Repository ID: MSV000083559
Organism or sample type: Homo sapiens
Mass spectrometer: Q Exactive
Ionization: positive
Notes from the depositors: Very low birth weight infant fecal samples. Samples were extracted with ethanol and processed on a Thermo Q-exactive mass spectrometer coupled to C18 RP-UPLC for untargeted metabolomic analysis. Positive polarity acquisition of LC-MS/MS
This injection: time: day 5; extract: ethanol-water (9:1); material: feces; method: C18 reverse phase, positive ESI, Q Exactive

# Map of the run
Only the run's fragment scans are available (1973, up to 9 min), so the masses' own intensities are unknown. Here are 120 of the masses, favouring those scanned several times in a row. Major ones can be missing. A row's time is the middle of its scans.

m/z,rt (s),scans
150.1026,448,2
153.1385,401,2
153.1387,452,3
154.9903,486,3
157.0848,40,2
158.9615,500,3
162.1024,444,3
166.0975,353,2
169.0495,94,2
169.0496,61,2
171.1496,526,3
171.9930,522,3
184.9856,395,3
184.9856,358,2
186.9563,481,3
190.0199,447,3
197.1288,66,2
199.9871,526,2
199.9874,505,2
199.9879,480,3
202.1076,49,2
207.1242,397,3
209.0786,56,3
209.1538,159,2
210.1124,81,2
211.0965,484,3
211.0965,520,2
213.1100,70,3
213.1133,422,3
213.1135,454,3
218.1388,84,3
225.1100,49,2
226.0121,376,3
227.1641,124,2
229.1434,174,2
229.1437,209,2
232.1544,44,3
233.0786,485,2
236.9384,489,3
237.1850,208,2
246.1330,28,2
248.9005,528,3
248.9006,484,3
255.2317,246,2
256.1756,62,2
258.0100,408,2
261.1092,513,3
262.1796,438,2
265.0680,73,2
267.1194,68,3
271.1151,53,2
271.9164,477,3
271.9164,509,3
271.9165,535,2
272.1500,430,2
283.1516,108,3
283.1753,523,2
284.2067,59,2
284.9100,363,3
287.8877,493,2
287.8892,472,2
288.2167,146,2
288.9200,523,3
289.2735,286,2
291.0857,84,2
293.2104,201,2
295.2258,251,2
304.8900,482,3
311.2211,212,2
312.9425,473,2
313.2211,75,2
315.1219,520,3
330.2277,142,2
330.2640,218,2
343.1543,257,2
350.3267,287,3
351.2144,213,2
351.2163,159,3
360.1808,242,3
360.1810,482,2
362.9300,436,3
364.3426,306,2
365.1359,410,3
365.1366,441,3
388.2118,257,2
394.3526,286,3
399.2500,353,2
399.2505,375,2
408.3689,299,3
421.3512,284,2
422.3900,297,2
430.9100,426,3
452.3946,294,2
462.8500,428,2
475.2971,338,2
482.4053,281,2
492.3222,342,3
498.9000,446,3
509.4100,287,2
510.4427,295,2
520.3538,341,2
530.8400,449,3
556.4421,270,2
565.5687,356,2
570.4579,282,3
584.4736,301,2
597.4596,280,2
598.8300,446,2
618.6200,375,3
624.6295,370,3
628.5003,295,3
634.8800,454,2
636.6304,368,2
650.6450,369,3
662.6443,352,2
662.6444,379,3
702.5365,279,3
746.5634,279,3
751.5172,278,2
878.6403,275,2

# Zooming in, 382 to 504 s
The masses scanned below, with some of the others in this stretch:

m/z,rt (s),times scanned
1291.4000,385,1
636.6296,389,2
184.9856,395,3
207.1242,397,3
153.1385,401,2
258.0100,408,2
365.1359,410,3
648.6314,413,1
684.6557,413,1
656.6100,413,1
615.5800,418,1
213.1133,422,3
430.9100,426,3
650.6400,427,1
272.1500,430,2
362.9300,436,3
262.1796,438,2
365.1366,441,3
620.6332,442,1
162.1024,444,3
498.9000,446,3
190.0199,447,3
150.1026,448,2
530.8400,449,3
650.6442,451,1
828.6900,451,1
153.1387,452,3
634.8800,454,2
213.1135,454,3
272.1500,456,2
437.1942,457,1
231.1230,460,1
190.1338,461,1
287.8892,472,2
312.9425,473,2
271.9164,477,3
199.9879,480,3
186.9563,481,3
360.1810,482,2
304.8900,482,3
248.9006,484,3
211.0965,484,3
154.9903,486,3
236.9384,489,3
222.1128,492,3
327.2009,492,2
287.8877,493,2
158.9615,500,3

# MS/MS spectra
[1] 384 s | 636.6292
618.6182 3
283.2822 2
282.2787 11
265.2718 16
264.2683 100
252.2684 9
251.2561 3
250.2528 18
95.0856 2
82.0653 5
The fragments point to ceramide: Cer 18:1;O2/23:0, C41H81NO3, [M+H]+.
Peak formulas, by exact mass: 82.0653 C5H8N+; 250.2528 C17H32N+; 252.2684 C17H34N+; 264.2683 C18H34N+; 282.2787 C18H36NO+

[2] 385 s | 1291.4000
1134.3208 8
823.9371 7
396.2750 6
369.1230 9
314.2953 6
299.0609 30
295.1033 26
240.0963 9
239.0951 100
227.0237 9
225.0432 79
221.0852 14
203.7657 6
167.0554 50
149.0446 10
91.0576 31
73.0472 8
Reads as siloxane background ion.

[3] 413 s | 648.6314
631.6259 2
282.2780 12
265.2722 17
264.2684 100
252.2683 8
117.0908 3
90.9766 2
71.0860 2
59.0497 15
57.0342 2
Cer 18:1;O2/24:1, C42H81NO3, [M+H]+; ceramide by its class-specific fragments.
Peak formulas, by exact mass: 59.0497 C3H7O+; 252.2683 C17H34N+; 264.2684 C18H34N+; 282.2780 C18H36NO+

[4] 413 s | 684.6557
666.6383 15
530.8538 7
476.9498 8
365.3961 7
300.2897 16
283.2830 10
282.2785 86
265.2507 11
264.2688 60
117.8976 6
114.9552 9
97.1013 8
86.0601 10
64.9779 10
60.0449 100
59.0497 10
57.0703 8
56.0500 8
Ion C42H86NO5+, likely [M+H]+ of C42H85NO5; structure open.
Peak formulas, by exact mass: 56.0500 C3H6N+; 57.0703 C4H9+; 59.0497 C3H7O+; 60.0449 C2H6NO+; 86.0601 C4H8NO+; 97.1013 C7H13+; 264.2688 C18H34N+; 282.2785 C18H36NO+; 300.2897 C18H38NO2+; 666.6383 C42H84NO4+ (H2O lost)

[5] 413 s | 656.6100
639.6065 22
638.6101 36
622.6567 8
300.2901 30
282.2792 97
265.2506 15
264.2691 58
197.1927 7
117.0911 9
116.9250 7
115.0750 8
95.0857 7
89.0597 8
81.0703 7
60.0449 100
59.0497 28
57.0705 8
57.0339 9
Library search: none. Candidate ion formulas, none certain: C42H78N3O2+, score 0.52. Under C42H78N3O2+: peaks explained: 300.2901 C18H38NO2+, 282.2792 C18H36NO+, 264.2691 C18H34N+, 117.0911 C6H13O2+, 115.0750 C6H11O2+, 95.0857 C7H11+, 81.0703 C6H9+, 60.0449 C2H6NO+, 59.0497 C3H7O+, 57.0705 C4H9+, 57.0339 C3H5O+.

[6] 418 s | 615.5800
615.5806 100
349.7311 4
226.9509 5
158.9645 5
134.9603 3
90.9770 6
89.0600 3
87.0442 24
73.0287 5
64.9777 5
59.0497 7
Ion C38H76N2NaO2+, likely [M+Na]+ of C38H76N2O2; structure open. This ion alone may not settle the call.
Peak formulas, by exact mass: 59.0497 C3H7O+; 73.0287 C3H5O2+; 87.0442 C4H7O2+; 615.5806 precursor

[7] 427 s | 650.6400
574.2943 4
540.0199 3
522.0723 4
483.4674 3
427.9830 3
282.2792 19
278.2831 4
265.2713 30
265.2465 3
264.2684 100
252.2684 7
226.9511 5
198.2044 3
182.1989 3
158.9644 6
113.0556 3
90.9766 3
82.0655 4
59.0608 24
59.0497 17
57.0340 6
Tentatively the lipid Cer 42:2;O2 (C42H81NO3, [M+H]+). What was isolated is the M+2 isotope of that ion.

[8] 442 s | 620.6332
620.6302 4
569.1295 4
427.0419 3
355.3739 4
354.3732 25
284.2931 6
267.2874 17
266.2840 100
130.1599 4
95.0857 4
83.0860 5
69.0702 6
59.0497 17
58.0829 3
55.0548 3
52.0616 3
Ion formula probably C41H82NO2+.
Peak formulas, by exact mass: 59.0497 C3H7O+; 69.0702 C5H9+; 83.0860 C6H11+; 95.0857 C7H11+; 266.2840 C18H36N+; 354.3732 C23H48NO+; 620.6302 precursor

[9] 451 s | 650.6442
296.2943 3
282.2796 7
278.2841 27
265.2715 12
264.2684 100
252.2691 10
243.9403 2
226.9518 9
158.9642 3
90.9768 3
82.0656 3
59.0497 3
[M+H]+ of Cer 18:1;O2/24:0, C42H83NO3 (rule-based lipid annotation).
Peak formulas, by exact mass: 252.2691 C17H34N+; 264.2684 C18H34N+; 278.2841 C19H36N+; 282.2796 C18H36NO+

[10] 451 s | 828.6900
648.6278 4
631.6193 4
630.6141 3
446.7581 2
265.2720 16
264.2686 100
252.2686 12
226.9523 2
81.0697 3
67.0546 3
[M+H]+ of HexCer 42:1;O3, C48H93NO9.
Peak formulas, by exact mass: 252.2686 C17H34N+; 264.2686 C18H34N+; 631.6193 C46H79+; 648.6278 C42H82NO3+

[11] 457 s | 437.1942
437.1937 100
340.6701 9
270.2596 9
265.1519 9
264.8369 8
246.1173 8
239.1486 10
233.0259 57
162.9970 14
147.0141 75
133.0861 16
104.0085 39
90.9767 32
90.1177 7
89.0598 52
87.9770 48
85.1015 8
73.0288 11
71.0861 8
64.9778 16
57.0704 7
Ion formula probably C24H30NaO6+. A better scan would help confirm this.

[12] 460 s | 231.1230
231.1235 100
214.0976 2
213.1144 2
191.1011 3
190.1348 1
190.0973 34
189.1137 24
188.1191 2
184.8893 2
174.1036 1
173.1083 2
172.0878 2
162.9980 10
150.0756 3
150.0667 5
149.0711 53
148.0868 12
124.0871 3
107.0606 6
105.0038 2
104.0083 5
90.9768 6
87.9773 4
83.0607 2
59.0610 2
Composition C12H15N4O+; not identified further.
Peak formulas, by exact mass: 83.0607 C4H7N2+; 107.0606 C6H7N2+; 124.0871 C6H10N3+; 148.0868 C8H10N3+ (C4H5NO lost); 149.0711 C8H9N2O+ (C4H6N2 lost); 150.0667 C7H8N3O+ (C5H7N lost); 172.0878 C10H10N3+ (C2H5NO lost); 188.1191 C11H14N3+ (HNCO lost); 189.1137 C10H13N4+ (C2H2O lost); 190.0973 C10H12N3O+ (C2H3N lost); 231.1235 precursor

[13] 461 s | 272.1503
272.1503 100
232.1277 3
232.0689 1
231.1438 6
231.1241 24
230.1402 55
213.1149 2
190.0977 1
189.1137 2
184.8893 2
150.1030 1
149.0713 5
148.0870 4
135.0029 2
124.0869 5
Composition C14H18N5O+; not identified further. This ion alone may not settle the call.
Peak formulas, by exact mass: 124.0869 C6H10N3+; 148.0870 C8H10N3+; 149.0713 C8H9N2O+; 230.1402 C12H16N5+ (C2H2O lost); 231.1241 C12H15N4O+ (C2H3N lost); 272.1503 precursor

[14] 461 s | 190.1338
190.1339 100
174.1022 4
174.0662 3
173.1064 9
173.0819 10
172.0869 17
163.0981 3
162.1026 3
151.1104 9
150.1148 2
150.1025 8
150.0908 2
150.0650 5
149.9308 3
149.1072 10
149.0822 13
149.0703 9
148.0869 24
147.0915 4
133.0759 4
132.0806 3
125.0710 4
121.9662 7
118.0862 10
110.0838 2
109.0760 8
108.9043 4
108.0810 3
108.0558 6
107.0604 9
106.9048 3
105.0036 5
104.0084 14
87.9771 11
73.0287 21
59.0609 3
Ion formula probably C11H16N3+. The call may need more than this one scan.

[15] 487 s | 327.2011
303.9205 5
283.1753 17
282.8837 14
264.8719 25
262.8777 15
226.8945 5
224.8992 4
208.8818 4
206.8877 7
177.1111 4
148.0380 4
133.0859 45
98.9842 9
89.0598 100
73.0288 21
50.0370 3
[M+H]+ of C14H30O8; best candidate, uncertain: heptaethylene glycol, OCCOCCOCCOCCOCCOCCOCCO. This ion alone may not settle the call.
Peak formulas, by exact mass: 73.0288 C3H5O2+; 89.0598 C4H9O2+; 133.0859 C6H13O3+; 283.1753 C12H27O7+ (C2H4O lost)

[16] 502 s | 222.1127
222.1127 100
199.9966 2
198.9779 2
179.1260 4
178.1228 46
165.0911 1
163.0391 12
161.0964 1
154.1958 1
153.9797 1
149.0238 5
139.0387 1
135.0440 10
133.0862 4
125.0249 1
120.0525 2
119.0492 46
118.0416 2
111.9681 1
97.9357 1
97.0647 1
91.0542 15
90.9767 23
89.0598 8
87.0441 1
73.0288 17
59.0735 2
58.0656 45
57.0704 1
Composition C12H16NO3+; not identified further.
Peak formulas, by exact mass: 58.0656 C3H8N+; 73.0288 C3H5O2+; 91.0542 C7H7+; 119.0492 C8H7O+; 135.0440 C8H7O2+ (C4H9NO lost); 149.0238 C8H5O3+ (C4H11N lost); 163.0391 C9H7O3+ (C3H9N lost); 178.1228 C11H16NO+ (CO2 lost); 222.1127 precursor
Possible structures for C12H16NO3 [M]+ (probability): 9% C[N+](C)(C)CC(=O)c1ccc(C(=O)O)cc1 (in silico); 7% C[N+](C)(C)C(C(=O)O)C(=O)c1ccccc1 (in silico); 84% other

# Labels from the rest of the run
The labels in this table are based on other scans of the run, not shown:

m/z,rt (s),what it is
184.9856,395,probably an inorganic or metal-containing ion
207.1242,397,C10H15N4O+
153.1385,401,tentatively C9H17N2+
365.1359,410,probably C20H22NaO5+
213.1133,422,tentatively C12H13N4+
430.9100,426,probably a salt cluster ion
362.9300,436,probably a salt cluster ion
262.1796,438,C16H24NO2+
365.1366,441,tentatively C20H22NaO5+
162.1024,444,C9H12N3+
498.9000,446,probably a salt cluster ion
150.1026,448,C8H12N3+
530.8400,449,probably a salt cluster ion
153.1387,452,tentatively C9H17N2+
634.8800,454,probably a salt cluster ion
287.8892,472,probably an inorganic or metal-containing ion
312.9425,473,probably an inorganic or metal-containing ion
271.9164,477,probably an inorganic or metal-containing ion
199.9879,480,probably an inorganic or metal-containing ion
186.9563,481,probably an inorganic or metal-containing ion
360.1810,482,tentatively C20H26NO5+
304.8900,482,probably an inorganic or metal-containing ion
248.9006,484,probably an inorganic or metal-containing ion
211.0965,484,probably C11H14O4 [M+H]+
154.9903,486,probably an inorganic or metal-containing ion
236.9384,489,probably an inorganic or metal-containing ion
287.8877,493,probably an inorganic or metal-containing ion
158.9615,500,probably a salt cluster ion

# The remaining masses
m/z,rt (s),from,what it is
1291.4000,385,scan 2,probably a siloxane background ion
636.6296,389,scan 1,"Cer 18:1;O2/23:0, C41H81NO3 [M+H]+"
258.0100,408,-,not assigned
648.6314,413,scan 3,"Cer 18:1;O2/24:1, C42H81NO3 [M+H]+"
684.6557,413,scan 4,probably C42H85NO5 [M+H]+
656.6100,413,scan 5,not assigned
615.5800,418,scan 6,probably C38H76N2O2 [M+Na]+
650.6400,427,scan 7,perhaps an isotope peak of C42H82NO3+
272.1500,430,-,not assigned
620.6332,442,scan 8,tentatively C41H82NO2+
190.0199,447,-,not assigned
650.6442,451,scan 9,"Cer 18:1;O2/24:0, C42H83NO3 [M+H]+"
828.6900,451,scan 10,"HexCer 42:1;O3, C48H93NO9 [M+H]+"
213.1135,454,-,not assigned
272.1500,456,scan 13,probably C14H18N5O+
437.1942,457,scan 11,tentatively C24H30NaO6+
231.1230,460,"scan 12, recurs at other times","C12H15N4O+ (perhaps background, or a peak's tail)"
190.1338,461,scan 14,tentatively C11H16N3+
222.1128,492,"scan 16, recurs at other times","C12H16NO3+ (perhaps background, or a peak's tail)"
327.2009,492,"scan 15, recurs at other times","tentatively heptaethylene glycol, C14H30O8 [M+H]+, usually a lab contaminant (perhaps background, or a peak's tail)"